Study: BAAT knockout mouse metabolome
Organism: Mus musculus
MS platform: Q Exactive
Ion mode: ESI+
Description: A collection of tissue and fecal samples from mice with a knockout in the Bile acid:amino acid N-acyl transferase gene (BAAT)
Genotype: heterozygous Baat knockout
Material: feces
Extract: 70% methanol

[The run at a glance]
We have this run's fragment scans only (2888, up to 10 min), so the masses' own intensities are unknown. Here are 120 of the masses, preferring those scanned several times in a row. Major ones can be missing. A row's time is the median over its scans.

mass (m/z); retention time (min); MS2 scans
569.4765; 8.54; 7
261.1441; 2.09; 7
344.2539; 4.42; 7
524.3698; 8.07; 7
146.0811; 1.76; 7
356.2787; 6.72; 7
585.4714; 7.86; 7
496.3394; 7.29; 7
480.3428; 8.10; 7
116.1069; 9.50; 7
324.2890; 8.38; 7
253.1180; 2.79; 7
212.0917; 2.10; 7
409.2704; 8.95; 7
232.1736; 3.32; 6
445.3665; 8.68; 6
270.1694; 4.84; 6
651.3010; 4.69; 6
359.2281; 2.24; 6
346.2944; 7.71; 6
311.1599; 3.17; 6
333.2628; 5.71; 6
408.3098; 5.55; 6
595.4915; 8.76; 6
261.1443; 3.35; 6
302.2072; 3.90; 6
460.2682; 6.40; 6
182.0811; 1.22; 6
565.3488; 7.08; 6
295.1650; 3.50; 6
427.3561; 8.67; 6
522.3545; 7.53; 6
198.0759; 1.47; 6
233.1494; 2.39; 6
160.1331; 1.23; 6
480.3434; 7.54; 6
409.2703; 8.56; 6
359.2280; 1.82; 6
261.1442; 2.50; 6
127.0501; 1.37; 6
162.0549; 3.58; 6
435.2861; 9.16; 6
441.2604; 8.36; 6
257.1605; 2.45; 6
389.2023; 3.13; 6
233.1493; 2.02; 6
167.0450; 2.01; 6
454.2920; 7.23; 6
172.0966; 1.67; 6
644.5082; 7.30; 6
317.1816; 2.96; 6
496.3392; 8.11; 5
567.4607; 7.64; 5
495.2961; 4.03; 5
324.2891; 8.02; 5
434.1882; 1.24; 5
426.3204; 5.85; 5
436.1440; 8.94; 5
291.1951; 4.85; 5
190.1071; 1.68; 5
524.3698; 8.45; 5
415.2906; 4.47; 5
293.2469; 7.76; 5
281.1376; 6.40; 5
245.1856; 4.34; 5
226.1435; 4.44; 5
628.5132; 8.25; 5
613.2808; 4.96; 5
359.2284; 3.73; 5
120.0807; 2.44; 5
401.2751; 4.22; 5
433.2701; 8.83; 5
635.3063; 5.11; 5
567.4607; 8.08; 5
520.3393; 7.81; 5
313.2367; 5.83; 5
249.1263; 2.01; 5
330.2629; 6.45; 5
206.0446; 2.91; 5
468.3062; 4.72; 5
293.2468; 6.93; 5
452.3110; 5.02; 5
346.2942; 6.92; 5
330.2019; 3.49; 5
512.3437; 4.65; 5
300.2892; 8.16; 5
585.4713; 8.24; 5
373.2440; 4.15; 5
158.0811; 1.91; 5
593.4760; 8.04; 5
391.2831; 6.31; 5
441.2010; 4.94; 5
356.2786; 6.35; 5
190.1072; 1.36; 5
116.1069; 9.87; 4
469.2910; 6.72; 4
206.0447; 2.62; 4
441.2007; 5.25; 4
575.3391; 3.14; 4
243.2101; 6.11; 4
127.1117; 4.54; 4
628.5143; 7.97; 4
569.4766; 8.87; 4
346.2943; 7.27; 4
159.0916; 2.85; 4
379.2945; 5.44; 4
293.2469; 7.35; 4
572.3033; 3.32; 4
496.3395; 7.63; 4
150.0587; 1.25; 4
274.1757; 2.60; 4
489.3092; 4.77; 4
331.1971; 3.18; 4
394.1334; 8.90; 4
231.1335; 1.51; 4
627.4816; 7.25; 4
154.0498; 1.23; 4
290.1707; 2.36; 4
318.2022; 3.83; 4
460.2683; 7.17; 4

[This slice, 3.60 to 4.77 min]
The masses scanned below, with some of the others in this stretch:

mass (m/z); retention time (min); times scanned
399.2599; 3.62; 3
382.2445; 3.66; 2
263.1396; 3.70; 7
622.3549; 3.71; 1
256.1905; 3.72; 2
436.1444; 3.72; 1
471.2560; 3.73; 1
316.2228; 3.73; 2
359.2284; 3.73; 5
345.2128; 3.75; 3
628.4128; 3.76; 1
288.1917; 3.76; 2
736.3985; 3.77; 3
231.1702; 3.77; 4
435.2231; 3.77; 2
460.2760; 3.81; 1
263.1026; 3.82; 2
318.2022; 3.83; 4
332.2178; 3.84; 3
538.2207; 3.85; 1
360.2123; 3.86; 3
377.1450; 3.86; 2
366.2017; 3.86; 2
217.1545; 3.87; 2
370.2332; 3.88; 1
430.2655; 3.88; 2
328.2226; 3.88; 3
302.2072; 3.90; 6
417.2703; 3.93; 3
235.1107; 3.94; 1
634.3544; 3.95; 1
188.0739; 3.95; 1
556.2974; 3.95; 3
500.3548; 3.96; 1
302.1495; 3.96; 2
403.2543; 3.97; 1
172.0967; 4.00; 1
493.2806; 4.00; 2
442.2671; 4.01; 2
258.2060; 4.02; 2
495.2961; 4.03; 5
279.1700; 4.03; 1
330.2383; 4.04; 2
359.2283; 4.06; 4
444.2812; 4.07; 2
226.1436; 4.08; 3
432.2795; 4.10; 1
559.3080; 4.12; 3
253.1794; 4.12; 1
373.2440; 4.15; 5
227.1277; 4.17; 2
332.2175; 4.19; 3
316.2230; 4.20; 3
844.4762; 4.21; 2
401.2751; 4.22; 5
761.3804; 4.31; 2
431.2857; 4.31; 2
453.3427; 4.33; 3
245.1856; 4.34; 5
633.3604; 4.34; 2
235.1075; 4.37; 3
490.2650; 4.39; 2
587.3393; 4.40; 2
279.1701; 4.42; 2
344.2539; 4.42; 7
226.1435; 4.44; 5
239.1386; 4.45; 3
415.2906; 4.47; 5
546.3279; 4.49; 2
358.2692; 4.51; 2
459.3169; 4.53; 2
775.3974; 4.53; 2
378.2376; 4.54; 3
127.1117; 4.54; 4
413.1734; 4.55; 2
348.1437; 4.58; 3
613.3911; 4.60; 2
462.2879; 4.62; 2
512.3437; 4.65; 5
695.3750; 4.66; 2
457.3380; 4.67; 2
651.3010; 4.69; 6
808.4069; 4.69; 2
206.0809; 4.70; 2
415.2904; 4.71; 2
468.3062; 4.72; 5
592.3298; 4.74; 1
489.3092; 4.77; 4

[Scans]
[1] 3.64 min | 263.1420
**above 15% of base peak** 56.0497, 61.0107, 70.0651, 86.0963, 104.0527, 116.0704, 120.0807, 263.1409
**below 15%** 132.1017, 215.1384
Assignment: Ion C11H23N2O3S+, likely [M+H]+ of C11H22N2O3S; structure open.
Assigned peaks:
  263.1409 = C11H23N2O3S+ (precursor)
  215.1384 = C10H19N2O3+ loss of CH4S
  132.1017 = C6H14NO2+ loss of C5H9NOS
  120.0807 = C8H10N+
  116.0704 = C5H10NO2+ loss of C6H13NOS
  104.0527 = C4H10NS+ loss of C7H13NO3
  86.0963 = C5H12N+ loss of C6H11NO3S
  70.0651 = C4H8N+ loss of C7H15NO3S
  61.0107 = C2H5S+
  56.0497 = C3H6N+

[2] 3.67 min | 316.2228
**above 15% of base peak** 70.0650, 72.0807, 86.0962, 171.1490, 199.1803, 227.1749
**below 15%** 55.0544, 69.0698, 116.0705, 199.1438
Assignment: Ion C15H30N3O4+, likely [M+H]+ of C15H29N3O4; structure open. Likely class: Polypeptides.
Assigned peaks:
  227.1749 = C12H23N2O2+ loss of C3H7NO2
  199.1803 = C11H23N2O+ loss of C4H7NO3
  199.1438 = C10H19N2O2+ loss of C5H11NO2
  171.1490 = C9H19N2O+ loss of C6H11NO3
  116.0705 = C5H10NO2+
  86.0962 = C5H12N+
  72.0807 = C4H10N+
  70.0650 = C4H8N+
  69.0698 = C5H9+
  55.0544 = C4H7+

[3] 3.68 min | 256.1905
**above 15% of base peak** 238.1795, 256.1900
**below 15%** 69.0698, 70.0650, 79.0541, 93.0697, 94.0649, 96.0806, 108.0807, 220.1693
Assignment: Ion formula C14H26NO3+; adduct and structure open.
Assigned peaks:
  256.1900 = C14H26NO3+ (precursor)
  238.1795 = C14H24NO2+ loss of H2O
  220.1693 = C14H22NO+ loss of 2 H2O
  108.0807 = C7H10N+ loss of C7H16O3
  96.0806 = C6H10N+ loss of C8H16O3
  94.0649 = C6H8N+ loss of C8H18O3
  93.0697 = C7H9+ loss of C7H17NO3
  79.0541 = C6H7+ loss of C8H19NO3
  70.0650 = C4H8N+ loss of C10H18O3
  69.0698 = C5H9+ loss of C9H17NO3

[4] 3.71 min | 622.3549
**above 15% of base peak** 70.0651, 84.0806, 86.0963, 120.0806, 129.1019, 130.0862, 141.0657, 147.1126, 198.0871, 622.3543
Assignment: Ion C29H48N7O8+, likely [M+H]+ of C29H47N7O8; structure open.
Structure candidates for C29H47N7O8 [M+H]+, most likely first:
  CC(C)CC(NC(=O)C(Cc1ccccc1)NC(=O)CNC(=O)C(CO)NC(=O)C(C)N)C(=O)NC(CCCCN)C(=O)O (in silico): 11%
  other: 89%
Assigned peaks:
  622.3543 = C29H48N7O8+ (precursor)
  198.0871 = C8H12N3O3+
  147.1126 = C6H15N2O2+
  141.0657 = C6H9N2O2+
  130.0862 = C6H12NO2+
  129.1019 = C6H13N2O+
  120.0806 = C8H10N+
  86.0963 = C5H12N+
  84.0806 = C5H10N+
  70.0651 = C4H8N+

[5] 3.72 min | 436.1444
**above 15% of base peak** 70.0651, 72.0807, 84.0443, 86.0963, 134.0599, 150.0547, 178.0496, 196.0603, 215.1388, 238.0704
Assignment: Ion formula C17H26NO12+; adduct and structure open.
Assigned peaks:
  238.0704 = C11H12NO5+ loss of C6H14O7
  196.0603 = C9H10NO4+
  178.0496 = C9H8NO3+
  150.0547 = C8H8NO2+
  134.0599 = C8H8NO+
  86.0963 = C5H12N+
  84.0443 = C4H6NO+
  72.0807 = C4H10N+
  70.0651 = C4H8N+

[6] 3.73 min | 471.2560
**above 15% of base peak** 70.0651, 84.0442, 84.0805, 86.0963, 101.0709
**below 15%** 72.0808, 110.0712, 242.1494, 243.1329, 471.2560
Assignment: Ion C20H35N6O7+, likely [M+H]+ of C20H34N6O7; structure open.
Structure candidates for C20H34N6O7 [M+H]+, most likely first:
  CC(C)CC(NC(=O)C(CCC(N)=O)NC(=O)C1CCCN1C(=O)C(N)CC(N)=O)C(=O)O (in silico): 9%
  CCC(C)C(NC(=O)C(CCC(N)=O)NC(=O)C1CCCN1C(=O)C(N)CC(N)=O)C(=O)O (in silico): 4%
  other: 87%
Assigned peaks:
  471.2560 = C20H35N6O7+ (precursor)
  243.1329 = C11H19N2O4+
  242.1494 = C11H20N3O3+
  110.0712 = C5H8N3+
  101.0709 = C4H9N2O+
  86.0963 = C5H12N+
  84.0805 = C5H10N+
  84.0442 = C4H6NO+
  72.0808 = C4H10N+
  70.0651 = C4H8N+

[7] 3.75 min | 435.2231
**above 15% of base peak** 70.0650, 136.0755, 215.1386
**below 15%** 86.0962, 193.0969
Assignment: Ion C21H31N4O6+, likely [M+H]+ of C21H30N4O6; structure open.
Structure candidates for C21H30N4O6 [M+H]+, most likely first:
  CC(C)C(NC(=O)C1CCCN1C(=O)C(Cc1ccc(O)cc1)NC(=O)CN)C(=O)O (in silico): 21%
  other: 79%
Assigned peaks:
  215.1386 = C10H19N2O3+
  193.0969 = C10H13N2O2+
  136.0755 = C8H10NO+
  86.0962 = C5H12N+
  70.0650 = C4H8N+

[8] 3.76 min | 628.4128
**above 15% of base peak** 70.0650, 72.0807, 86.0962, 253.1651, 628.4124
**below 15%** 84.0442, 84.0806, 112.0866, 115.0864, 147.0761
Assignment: Ion C28H54N9O7+, likely [M+H]+ of C28H53N9O7; structure open. Likely class: Polypeptides.
Structure candidates for C28H53N9O7 [M+H]+, most likely first:
  CCC(C)C(N)C(=O)NC(CCCNC(=N)N)C(=O)NC(C(=O)NC(C(=O)NC(CCC(N)=O)C(=O)O)C(C)CC)C(C)C (in silico): 9%
  CCC(C)C(NC(=O)C(NC(=O)C(CCCN=C(N)N)NC(=O)C(N)CC(C)C)C(C)C)C(=O)NC(CCC(N)=O)C(=O)O: 4%
  other: 87%
Assigned peaks:
  628.4124 = C28H54N9O7+ (precursor)
  147.0761 = C5H11N2O3+
  115.0864 = C5H11N2O+
  112.0866 = C5H10N3+
  86.0962 = C5H12N+
  84.0806 = C5H10N+
  84.0442 = C4H6NO+
  72.0807 = C4H10N+
  70.0650 = C4H8N+

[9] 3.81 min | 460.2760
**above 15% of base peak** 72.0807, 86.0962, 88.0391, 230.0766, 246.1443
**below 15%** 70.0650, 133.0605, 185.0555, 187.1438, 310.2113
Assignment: Ion C20H38N5O7+, likely [M+H]+ of C20H37N5O7; structure open.
Structure candidates for C20H37N5O7 [M+H]+, most likely first:
  CC(C)CC(N)C(=O)NC(C(=O)NC(CC(C)C)C(=O)NC(CC(N)=O)C(=O)O)C(C)O (in silico): 11%
  other: 89%
Assigned peaks:
  310.2113 = C16H28N3O3+ loss of C4H10N2O4
  246.1443 = C10H20N3O4+
  230.0766 = C8H12N3O5+
  187.1438 = C9H19N2O2+
  185.0555 = C7H9N2O4+
  133.0605 = C4H9N2O3+
  88.0391 = C3H6NO2+
  86.0962 = C5H12N+
  72.0807 = C4H10N+
  70.0650 = C4H8N+

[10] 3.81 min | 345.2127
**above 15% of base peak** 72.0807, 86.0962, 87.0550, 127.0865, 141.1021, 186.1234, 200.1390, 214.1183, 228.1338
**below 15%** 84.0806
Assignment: Ion C15H29N4O5+, likely [M+H]+ of C15H28N4O5; structure open.
Structure candidates for C15H28N4O5 [M+H]+, most likely first:
  Asn-Val-Ile, CCC(C)C(NC(=O)C(NC(=O)C(N)CC(N)=O)C(C)C)C(=O)O: 11%
  Asn-Val-Leu, CC(C)CC(NC(=O)C(NC(=O)C(N)CC(N)=O)C(C)C)C(=O)O: 5%
  other: 84%
Assigned peaks:
  228.1338 = C10H18N3O3+ loss of C5H11NO2
  214.1183 = C9H16N3O3+ loss of C6H13NO2
  200.1390 = C9H18N3O2+ loss of C6H11NO3
  186.1234 = C8H16N3O2+ loss of C7H13NO3
  141.1021 = C7H13N2O+
  127.0865 = C6H11N2O+
  87.0550 = C3H7N2O+
  86.0962 = C5H12N+
  84.0806 = C5H10N+
  72.0807 = C4H10N+

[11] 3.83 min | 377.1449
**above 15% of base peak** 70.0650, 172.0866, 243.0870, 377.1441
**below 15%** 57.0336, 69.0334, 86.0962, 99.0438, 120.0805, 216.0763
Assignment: Tentative: Riboflavin (C17H20N4O6, [M+H]+), O=c1nc2n(CC(O)C(O)C(O)CO)c3cc(C)c(C)cc3nc-2c(=O)[nH]1, or a close isomer.
Assigned peaks:
  377.1441 = C17H21N4O6+ (precursor)
  243.0870 = C12H11N4O2+ loss of C5H10O4
  216.0763 = C11H10N3O2+ loss of C6H11NO4
  172.0866 = C10H10N3+
  99.0438 = C5H7O2+
  69.0334 = C4H5O+
  57.0336 = C3H5O+

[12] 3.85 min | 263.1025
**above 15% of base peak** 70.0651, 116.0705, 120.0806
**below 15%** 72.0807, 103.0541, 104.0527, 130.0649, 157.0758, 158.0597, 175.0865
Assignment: Ion C13H15N2O4+, likely [M+H]+ of C13H14N2O4; structure open.
Structure candidates for C13H14N2O4 [M+H]+, most likely first:
  CC(=O)N1C(C(=O)O)CC2(O)c3ccccc3NC12: 16%
  other: 84%
Assigned peaks:
  175.0865 = C10H11N2O+ loss of C3H4O3
  157.0758 = C10H9N2+ loss of C3H6O4
  120.0806 = C8H10N+ loss of C5H5NO4
  116.0705 = C5H10NO2+ loss of C8H5NO2
  103.0541 = C8H7+ loss of C5H8N2O4
  70.0651 = C4H8N+ loss of C9H7NO4

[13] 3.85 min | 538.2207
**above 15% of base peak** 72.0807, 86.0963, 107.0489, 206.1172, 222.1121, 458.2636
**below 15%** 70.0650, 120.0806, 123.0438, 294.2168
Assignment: Ion C25H36N3O8S+, likely [M+H]+ of C25H35N3O8S; structure open.
Assigned peaks:
  458.2636 = C25H36N3O5+ loss of SO3
  294.2168 = C16H28N3O2+
  222.1121 = C12H16NO3+
  206.1172 = C12H16NO2+
  123.0438 = C7H7O2+
  120.0806 = C8H10N+
  107.0489 = C7H7O+
  86.0963 = C5H12N+
  72.0807 = C4H10N+
  70.0650 = C4H8N+

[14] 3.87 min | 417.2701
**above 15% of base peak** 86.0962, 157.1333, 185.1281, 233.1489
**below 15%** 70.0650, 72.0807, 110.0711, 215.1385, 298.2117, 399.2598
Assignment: Ion C19H37N4O6+, likely [M+H]+ of C19H36N4O6; structure open.
Assigned peaks:
  298.2117 = C15H28N3O3+ loss of C4H9NO3
  233.1489 = C10H21N2O4+ loss of C9H16N2O2
  215.1385 = C10H19N2O3+
  185.1281 = C9H17N2O2+
  157.1333 = C8H17N2O+
  86.0962 = C5H12N+
  72.0807 = C4H10N+
  70.0650 = C4H8N+

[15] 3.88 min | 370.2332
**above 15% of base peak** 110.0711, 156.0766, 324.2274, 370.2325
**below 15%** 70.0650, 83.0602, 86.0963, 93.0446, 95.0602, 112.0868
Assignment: Tentative composition C18H32N3O5+.
Assigned peaks:
  370.2325 = C18H32N3O5+ (precursor)
  324.2274 = C17H30N3O3+ loss of CH2O2
  156.0766 = C6H10N3O2+
  112.0868 = C5H10N3+
  110.0711 = C5H8N3+
  95.0602 = C5H7N2+
  93.0446 = C5H5N2+
  86.0963 = C5H12N+
  83.0602 = C4H7N2+
  70.0650 = C4H8N+

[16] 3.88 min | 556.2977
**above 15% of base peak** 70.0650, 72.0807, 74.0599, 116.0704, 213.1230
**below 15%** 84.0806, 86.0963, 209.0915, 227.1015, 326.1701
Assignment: Ion C25H42N5O9+, likely [M+H]+ of C25H41N5O9; structure open.
Structure candidates for C25H41N5O9 [M+H]+, most likely first:
  CC(=O)NC(C(=O)NC(C(=O)NC(C(=O)N1CCCC1C(=O)N1CCCC1C(=O)O)C(C)C)C(C)O)C(C)O (in silico): 20%
  other: 80%
Assigned peaks:
  326.1701 = C15H24N3O5+
  227.1015 = C10H15N2O4+
  213.1230 = C10H17N2O3+
  209.0915 = C10H13N2O3+
  116.0704 = C5H10NO2+
  86.0963 = C5H12N+
  84.0806 = C5H10N+
  74.0599 = C3H8NO+
  72.0807 = C4H10N+
  70.0650 = C4H8N+

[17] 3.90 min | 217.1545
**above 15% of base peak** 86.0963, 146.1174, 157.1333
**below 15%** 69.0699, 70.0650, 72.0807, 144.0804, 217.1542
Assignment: Ion C10H21N2O3+, likely [M+H]+ of C10H20N2O3; structure open.
Assigned peaks:
  217.1542 = C10H21N2O3+ (precursor)
  157.1333 = C8H17N2O+ loss of C2H4O2
  146.1174 = C7H16NO2+ loss of C3H5NO
  86.0963 = C5H12N+ loss of C5H9NO3
  72.0807 = C4H10N+ loss of C6H11NO3

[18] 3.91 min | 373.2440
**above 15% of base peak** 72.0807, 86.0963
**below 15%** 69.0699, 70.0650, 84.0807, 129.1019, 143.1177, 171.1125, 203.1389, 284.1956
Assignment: Ion C17H33N4O5+, likely [M+H]+ of C17H32N4O5; structure open.
Structure candidates for C17H32N4O5 [M+H]+, most likely first:
  CCC(C)C(NC(=O)C(C)NC(=O)C(N)C(C)C)C(=O)NC(C)C(=O)O: 10%
  CCC(C)C(NC(=O)C(NC(=O)C(C)N)C(C)C)C(=O)NC(C)C(=O)O: 6%
  CCC(C)C(NC(=O)CN)C(=O)NC(CC(C)C)C(=O)NC(C)C(=O)O: 5%
  other: 79%
Assigned peaks:
  284.1956 = C14H26N3O3+ loss of C3H7NO2
  203.1389 = C9H19N2O3+ loss of C8H14N2O2
  171.1125 = C8H15N2O2+
  143.1177 = C7H15N2O+
  129.1019 = C6H13N2O+
  86.0963 = C5H12N+
  84.0807 = C5H10N+
  72.0807 = C4H10N+
  70.0650 = C4H8N+
  69.0699 = C5H9+

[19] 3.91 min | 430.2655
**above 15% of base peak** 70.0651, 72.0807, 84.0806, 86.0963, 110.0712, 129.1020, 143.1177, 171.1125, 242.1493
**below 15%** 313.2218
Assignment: Ion C19H36N5O6+, likely [M+H]+ of C19H35N5O6; structure open.
Assigned peaks:
  242.1493 = C11H20N3O3+ loss of C8H16N2O3
  171.1125 = C8H15N2O2+
  143.1177 = C7H15N2O+
  129.1020 = C6H13N2O+
  110.0712 = C5H8N3+
  86.0963 = C5H12N+
  84.0806 = C5H10N+
  72.0807 = C4H10N+
  70.0651 = C4H8N+

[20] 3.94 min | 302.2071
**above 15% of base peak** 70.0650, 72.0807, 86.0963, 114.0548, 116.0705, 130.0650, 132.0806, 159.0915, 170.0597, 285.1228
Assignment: Ion C14H28N3O4+, likely [M+H]+ of C14H27N3O4; structure open.
Assigned peaks:
  159.0915 = C10H11N2+
  132.0806 = C9H10N+
  130.0650 = C9H8N+
  116.0705 = C5H10NO2+ loss of C9H18N2O2
  114.0548 = C5H8NO2+ loss of C9H20N2O2
  86.0963 = C5H12N+
  72.0807 = C4H10N+
  70.0650 = C4H8N+

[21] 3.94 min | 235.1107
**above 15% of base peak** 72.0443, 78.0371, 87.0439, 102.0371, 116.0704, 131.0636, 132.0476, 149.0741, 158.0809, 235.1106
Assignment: Ion formula C9H19N2O3S+; adduct and structure open.
Assigned peaks:
  235.1106 = C9H19N2O3S+ (precursor)
  158.0809 = C7H12NO3+ loss of C2H7NS
  149.0741 = C5H13N2OS+ loss of C4H6O2
  132.0476 = C5H10NOS+ loss of C4H9NO2
  131.0636 = C5H11N2S+ loss of C4H8O3
  116.0704 = C5H10NO2+ loss of C4H9NOS
  102.0371 = C4H8NS+ loss of C5H11NO3
  87.0439 = C4H7O2+ loss of C5H12N2OS
  78.0371 = C2H8NS+ loss of C7H11NO3
  72.0443 = C3H6NO+ loss of C6H13NO2S

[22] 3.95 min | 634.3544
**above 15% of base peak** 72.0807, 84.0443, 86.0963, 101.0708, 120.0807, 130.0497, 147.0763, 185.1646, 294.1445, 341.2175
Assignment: Ion C30H48N7O8+, likely [M+H]+ of C30H47N7O8; structure open.
Structure candidates for C30H47N7O8 [M+H]+, most likely first:
  CCC(C)C(N)C(=O)NC(C(=O)NC(CCC(N)=O)C(=O)NC(Cc1ccccc1)C(=O)NC(CCC(N)=O)C(=O)O)C(C)C (in silico): 21%
  other: 79%
Assigned peaks:
  294.1445 = C14H20N3O4+
  185.1646 = C10H21N2O+
  147.0763 = C5H11N2O3+
  130.0497 = C5H8NO3+
  120.0807 = C8H10N+
  101.0708 = C4H9N2O+
  86.0963 = C5H12N+
  84.0443 = C4H6NO+
  72.0807 = C4H10N+

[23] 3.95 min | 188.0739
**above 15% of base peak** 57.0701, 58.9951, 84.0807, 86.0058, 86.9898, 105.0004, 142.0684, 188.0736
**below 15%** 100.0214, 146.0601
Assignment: Ion C8H14NO2S+, likely [M+H]+ of C8H13NO2S; structure open. Likely class: Carboxylic acids and derivatives.
Structure candidates for C8H13NO2S [M+H]+, most likely first:
  2-butan-2-yl-4,5-dihydro-1,3-thiazole-4-carboxylic acid, CCC(C)C1=NC(C(=O)O)CS1: 34%
  CCCCC1=NC(C(=O)O)CS1 (in silico): 11%
  other: 55%
Assigned peaks:
  188.0736 = C8H14NO2S+ (precursor)
  142.0684 = C7H12NS+ loss of CH2O2
  105.0004 = C3H5O2S+ loss of C5H9N
  100.0214 = C4H6NS+ loss of C4H8O2
  86.9898 = C3H3OS+ loss of C5H11NO
  86.0058 = C3H4NS+ loss of C5H10O2
  84.0807 = C5H10N+ loss of C3H4O2S
  58.9951 = C2H3S+ loss of C6H11NO2
  57.0701 = C4H9+ loss of C4H5NO2S

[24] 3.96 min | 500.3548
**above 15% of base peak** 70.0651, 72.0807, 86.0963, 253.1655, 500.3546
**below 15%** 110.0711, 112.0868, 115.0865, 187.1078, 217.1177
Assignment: Ion C23H46N7O5+, likely [M+H]+ of C23H45N7O5; structure open.
Assigned peaks:
  500.3546 = C23H46N7O5+ (precursor)
  253.1655 = C12H21N4O2+
  217.1177 = C9H17N2O4+
  187.1078 = C8H15N2O3+
  115.0865 = C5H11N2O+
  112.0868 = C5H10N3+
  110.0711 = C5H8N3+
  86.0963 = C5H12N+
  72.0807 = C4H10N+
  70.0651 = C4H8N+

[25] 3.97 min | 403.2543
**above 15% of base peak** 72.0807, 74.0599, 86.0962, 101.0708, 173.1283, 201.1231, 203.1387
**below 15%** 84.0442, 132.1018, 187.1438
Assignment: Ion C18H35N4O6+, likely [M+H]+ of C18H34N4O6; structure open.
Assigned peaks:
  203.1387 = C9H19N2O3+
  201.1231 = C9H17N2O3+
  187.1438 = C9H19N2O2+
  173.1283 = C8H17N2O2+
  132.1018 = C6H14NO2+
  101.0708 = C4H9N2O+
  86.0962 = C5H12N+
  84.0442 = C4H6NO+
  74.0599 = C3H8NO+
  72.0807 = C4H10N+

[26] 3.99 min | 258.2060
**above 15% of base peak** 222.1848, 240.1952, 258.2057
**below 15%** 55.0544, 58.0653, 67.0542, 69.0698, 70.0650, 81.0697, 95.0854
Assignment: Ion C14H28NO3+, likely [M+H]+ of C14H27NO3; structure open.
Structure candidates for C14H27NO3 [M+H]+, most likely first:
  CC1NC(CCCCCCCC(=O)O)CCC1O: 46%
  other: 54%
Assigned peaks:
  258.2057 = C14H28NO3+ (precursor)
  240.1952 = C14H26NO2+ loss of H2O
  222.1848 = C14H24NO+ loss of 2 H2O
  95.0854 = C7H11+ loss of C7H17NO3
  81.0697 = C6H9+ loss of C8H19NO3
  70.0650 = C4H8N+ loss of C10H20O3
  69.0698 = C5H9+ loss of C9H19NO3
  67.0542 = C5H7+ loss of C9H21NO3
  58.0653 = C3H8N+
  55.0544 = C4H7+

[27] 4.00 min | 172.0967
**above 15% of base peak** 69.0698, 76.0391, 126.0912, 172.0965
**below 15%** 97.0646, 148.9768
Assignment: Ion formula C8H14NO3+; adduct and structure open.
Assigned peaks:
  172.0965 = C8H14NO3+ (precursor)
  126.0912 = C7H12NO+ loss of CH2O2
  97.0646 = C6H9O+ loss of C2H5NO2
  76.0391 = C2H6NO2+ loss of C6H8O
  69.0698 = C5H9+ loss of C3H5NO3

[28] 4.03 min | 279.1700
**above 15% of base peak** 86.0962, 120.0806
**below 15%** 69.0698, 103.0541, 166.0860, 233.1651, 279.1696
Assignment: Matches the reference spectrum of H-Leu-Phe-OH. Formula C15H22N2O3, ion [M+H]+, structure CC(C)CC(N)C(=O)NC(Cc1ccccc1)C(=O)O. Isomers are not excluded.
Assigned peaks:
  279.1696 = C15H23N2O3+ (precursor)
  166.0860 = C9H12NO2+ loss of C6H11NO
  120.0806 = C8H10N+ loss of C7H13NO3
  86.0962 = C5H12N+ loss of C10H11NO3
  69.0698 = C5H9+

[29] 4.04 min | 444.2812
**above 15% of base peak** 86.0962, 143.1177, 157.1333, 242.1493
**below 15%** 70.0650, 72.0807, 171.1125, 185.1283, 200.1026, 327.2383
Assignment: Tentative composition C20H38N5O6+.
Assigned peaks:
  327.2383 = C16H31N4O3+ loss of C4H7NO3
  242.1493 = C11H20N3O3+
  200.1026 = C8H14N3O3+
  185.1283 = C9H17N2O2+
  171.1125 = C8H15N2O2+
  157.1333 = C8H17N2O+
  143.1177 = C7H15N2O+
  86.0962 = C5H12N+
  72.0807 = C4H10N+
  70.0650 = C4H8N+

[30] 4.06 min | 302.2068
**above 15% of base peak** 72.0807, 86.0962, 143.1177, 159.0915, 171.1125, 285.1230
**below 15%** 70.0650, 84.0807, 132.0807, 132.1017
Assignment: Ion C14H28N3O4+, likely [M+H]+ of C14H27N3O4; structure open.
Structure candidates for C14H27N3O4 [M+H]+, most likely first:
  CC(C)CC(N)C(=O)NCC(=O)NC(CC(C)C)C(=O)O: 13%
  Leu-Gly-Ile, CCC(C)C(NC(=O)CNC(=O)C(N)CC(C)C)C(=O)O: 8%
  Ile-Gly-Leu, CCC(C)C(N)C(=O)NCC(=O)NC(CC(C)C)C(=O)O: 7%
  Ile-Gly-Ile, CCC(C)C(N)C(=O)NCC(=O)NC(C(=O)O)C(C)CC: 5%
  other: 67%
Assigned peaks:
  171.1125 = C8H15N2O2+ loss of C6H13NO2
  159.0915 = C10H11N2+
  143.1177 = C7H15N2O+ loss of C7H13NO3
  132.1017 = C6H14NO2+ loss of C8H14N2O2
  132.0807 = C9H10N+
  86.0962 = C5H12N+
  84.0807 = C5H10N+
  72.0807 = C4H10N+
  70.0650 = C4H8N+

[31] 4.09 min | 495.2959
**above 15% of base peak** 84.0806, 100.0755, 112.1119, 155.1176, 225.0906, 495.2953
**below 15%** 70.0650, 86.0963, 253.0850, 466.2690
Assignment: Ion C28H39N4O4+, likely [M+H]+ of C28H38N4O4; structure open. Likely class: Macrolactams.
Structure candidates for C28H38N4O4 [M+H]+, most likely first:
  O=C1CC2NCCCNCCCCN(CCCN1)C(=O)CCc1ccc(O)c(c1)Oc1ccc2cc1 (in silico): 17%
  O=C1CC2NCCCNCCCCN(CCCN1)C(=O)C(Cc1ccc(O)cc1)c1cc2ccc1O (in silico): 3%
  other: 80%
Assigned peaks:
  495.2953 = C28H39N4O4+ (precursor)
  466.2690 = C27H36N3O4+ loss of CH3N
  253.0850 = C16H13O3+
  225.0906 = C15H13O2+
  155.1176 = C8H15N2O+
  112.1119 = C7H14N+
  100.0755 = C5H10NO+
  86.0963 = C5H12N+
  84.0806 = C5H10N+
  70.0650 = C4H8N+

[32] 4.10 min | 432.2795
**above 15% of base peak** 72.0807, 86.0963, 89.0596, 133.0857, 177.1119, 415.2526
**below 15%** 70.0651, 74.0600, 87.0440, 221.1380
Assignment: Ion formula C18H42NO10+; adduct and structure open.
Assigned peaks:
  415.2526 = C18H39O10+ loss of NH3
  221.1380 = C10H21O5+
  177.1119 = C8H17O4+
  133.0857 = C6H13O3+
  89.0596 = C4H9O2+
  87.0440 = C4H7O2+

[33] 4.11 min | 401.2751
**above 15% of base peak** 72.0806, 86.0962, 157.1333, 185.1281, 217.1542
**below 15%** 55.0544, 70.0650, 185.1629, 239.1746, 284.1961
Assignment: Ion C19H37N4O5+, likely [M+H]+ of C19H36N4O5; structure open.
Structure candidates for C19H36N4O5 [M+H]+, most likely first:
  CCC(C)C(NC(=O)C(C)N)C(=O)NC(C(=O)NC(C(=O)O)C(C)C)C(C)C: 29%
  CC(C)CC(NC(=O)C(C)N)C(=O)NC(C(=O)NC(C(=O)O)C(C)C)C(C)C (in silico): 3%
  other: 68%
Assigned peaks:
  284.1961 = C14H26N3O3+ loss of C5H11NO2
  239.1746 = C13H23N2O2+ loss of C6H14N2O3
  217.1542 = C10H21N2O3+ loss of C9H16N2O2
  185.1281 = C9H17N2O2+
  157.1333 = C8H17N2O+
  86.0962 = C5H12N+
  72.0806 = C4H10N+
  55.0544 = C4H7+

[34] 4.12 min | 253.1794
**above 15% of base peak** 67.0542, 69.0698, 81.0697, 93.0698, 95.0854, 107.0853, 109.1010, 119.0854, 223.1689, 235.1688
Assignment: Ion C15H25O3+, likely [M+H]+ of C15H24O3; structure open.
Assigned peaks:
  235.1688 = C15H23O2+ loss of H2O
  223.1689 = C14H23O2+ loss of CH2O
  119.0854 = C9H11+ loss of C6H14O3
  109.1010 = C8H13+ loss of C7H12O3
  107.0853 = C8H11+ loss of C7H14O3
  95.0854 = C7H11+ loss of C8H14O3
  93.0698 = C7H9+ loss of C8H16O3
  81.0697 = C6H9+ loss of C9H16O3
  69.0698 = C5H9+ loss of C10H16O3
  67.0542 = C5H7+ loss of C10H18O3

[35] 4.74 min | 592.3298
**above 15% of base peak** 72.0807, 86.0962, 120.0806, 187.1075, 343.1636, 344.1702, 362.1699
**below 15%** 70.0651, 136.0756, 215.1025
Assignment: Fragments with one fitting formula: 136.0756 C8H10NO+, 120.0806 C8H10N+, 86.0962 C5H12N+, 72.0807 C4H10N+, 70.0651 C4H8N+. Possible markers: 120.0806 (phenylalanine immonium), 86.0962 (leucine or isoleucine immonium).

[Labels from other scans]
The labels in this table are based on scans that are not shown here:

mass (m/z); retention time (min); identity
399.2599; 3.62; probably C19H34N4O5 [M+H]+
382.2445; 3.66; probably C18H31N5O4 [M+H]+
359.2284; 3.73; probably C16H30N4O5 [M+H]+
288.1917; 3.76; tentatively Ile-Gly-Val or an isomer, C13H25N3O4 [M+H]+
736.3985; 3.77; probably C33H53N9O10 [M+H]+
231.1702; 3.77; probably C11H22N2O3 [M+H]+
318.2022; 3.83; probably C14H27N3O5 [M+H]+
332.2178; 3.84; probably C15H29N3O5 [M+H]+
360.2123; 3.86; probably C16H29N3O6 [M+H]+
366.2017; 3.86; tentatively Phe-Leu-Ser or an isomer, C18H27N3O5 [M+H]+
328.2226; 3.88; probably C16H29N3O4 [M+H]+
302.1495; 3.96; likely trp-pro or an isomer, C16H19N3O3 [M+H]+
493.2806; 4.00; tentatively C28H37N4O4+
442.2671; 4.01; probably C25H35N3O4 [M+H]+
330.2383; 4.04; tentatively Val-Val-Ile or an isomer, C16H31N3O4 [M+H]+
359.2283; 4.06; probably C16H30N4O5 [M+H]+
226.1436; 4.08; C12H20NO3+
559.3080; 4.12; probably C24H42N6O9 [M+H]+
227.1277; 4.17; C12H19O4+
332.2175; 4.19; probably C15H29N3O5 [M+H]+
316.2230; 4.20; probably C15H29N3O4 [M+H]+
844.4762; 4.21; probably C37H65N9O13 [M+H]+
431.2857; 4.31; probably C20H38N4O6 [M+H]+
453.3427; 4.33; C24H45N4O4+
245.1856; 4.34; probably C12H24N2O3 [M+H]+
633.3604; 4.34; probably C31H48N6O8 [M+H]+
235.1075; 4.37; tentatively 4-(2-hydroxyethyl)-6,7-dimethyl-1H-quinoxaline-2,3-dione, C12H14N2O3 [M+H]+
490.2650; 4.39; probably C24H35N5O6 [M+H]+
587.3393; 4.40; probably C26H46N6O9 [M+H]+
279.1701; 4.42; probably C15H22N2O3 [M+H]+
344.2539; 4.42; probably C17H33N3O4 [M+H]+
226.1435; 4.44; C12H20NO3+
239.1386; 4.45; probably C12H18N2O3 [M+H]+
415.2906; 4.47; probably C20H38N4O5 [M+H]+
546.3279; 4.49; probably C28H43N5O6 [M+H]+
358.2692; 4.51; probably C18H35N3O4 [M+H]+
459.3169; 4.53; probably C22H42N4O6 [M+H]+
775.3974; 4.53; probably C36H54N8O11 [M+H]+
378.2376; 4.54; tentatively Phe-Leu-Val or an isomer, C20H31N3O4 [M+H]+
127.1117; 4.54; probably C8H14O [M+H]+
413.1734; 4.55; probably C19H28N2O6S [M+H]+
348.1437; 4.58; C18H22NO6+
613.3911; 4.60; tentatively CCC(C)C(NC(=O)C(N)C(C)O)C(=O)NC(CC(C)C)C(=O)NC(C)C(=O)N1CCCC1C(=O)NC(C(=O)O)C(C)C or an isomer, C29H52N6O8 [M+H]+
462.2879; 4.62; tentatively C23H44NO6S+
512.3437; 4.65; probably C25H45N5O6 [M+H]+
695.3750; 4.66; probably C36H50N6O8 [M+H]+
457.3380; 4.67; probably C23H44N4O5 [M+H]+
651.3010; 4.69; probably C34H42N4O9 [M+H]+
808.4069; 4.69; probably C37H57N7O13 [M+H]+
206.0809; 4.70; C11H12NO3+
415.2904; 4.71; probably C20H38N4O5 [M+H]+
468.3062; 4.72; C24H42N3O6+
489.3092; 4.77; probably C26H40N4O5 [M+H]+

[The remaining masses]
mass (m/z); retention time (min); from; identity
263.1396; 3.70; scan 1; probably C11H22N2O3S [M+H]+
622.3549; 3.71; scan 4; probably C29H47N7O8 [M+H]+
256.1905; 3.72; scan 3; C14H26NO3+
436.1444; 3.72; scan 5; C17H26NO12+
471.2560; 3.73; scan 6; probably C20H34N6O7 [M+H]+
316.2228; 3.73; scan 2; probably C15H29N3O4 [M+H]+
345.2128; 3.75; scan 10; probably C15H28N4O5 [M+H]+
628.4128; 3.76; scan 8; probably C28H53N9O7 [M+H]+
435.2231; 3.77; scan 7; probably C21H30N4O6 [M+H]+
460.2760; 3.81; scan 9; probably C20H37N5O7 [M+H]+
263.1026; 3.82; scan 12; probably C13H14N2O4 [M+H]+
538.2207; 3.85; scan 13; probably C25H35N3O8S [M+H]+
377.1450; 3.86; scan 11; tentatively Riboflavin or an isomer, C17H20N4O6 [M+H]+
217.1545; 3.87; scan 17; probably C10H20N2O3 [M+H]+
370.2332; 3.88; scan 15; tentatively C18H32N3O5+
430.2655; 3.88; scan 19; probably C19H35N5O6 [M+H]+
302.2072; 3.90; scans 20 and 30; probably C14H27N3O4 [M+H]+
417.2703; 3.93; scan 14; probably C19H36N4O6 [M+H]+
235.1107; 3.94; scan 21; C9H19N2O3S+
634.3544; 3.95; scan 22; probably C30H47N7O8 [M+H]+
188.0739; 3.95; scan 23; probably C8H13NO2S [M+H]+
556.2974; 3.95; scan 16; probably C25H41N5O9 [M+H]+
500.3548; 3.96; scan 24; probably C23H45N7O5 [M+H]+
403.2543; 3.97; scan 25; probably C18H34N4O6 [M+H]+
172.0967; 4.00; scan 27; C8H14NO3+
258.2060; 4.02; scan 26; probably C14H27NO3 [M+H]+
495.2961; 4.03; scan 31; probably C28H38N4O4 [M+H]+
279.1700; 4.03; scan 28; putatively H-Leu-Phe-OH or an isomer, C15H22N2O3 [M+H]+
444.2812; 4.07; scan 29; tentatively C20H38N5O6+
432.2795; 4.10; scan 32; C18H42NO10+
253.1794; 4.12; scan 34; probably C15H24O3 [M+H]+
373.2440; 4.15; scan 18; probably C17H32N4O5 [M+H]+
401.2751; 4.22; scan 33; probably C19H36N4O5 [M+H]+
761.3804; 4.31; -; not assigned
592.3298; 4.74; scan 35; not assigned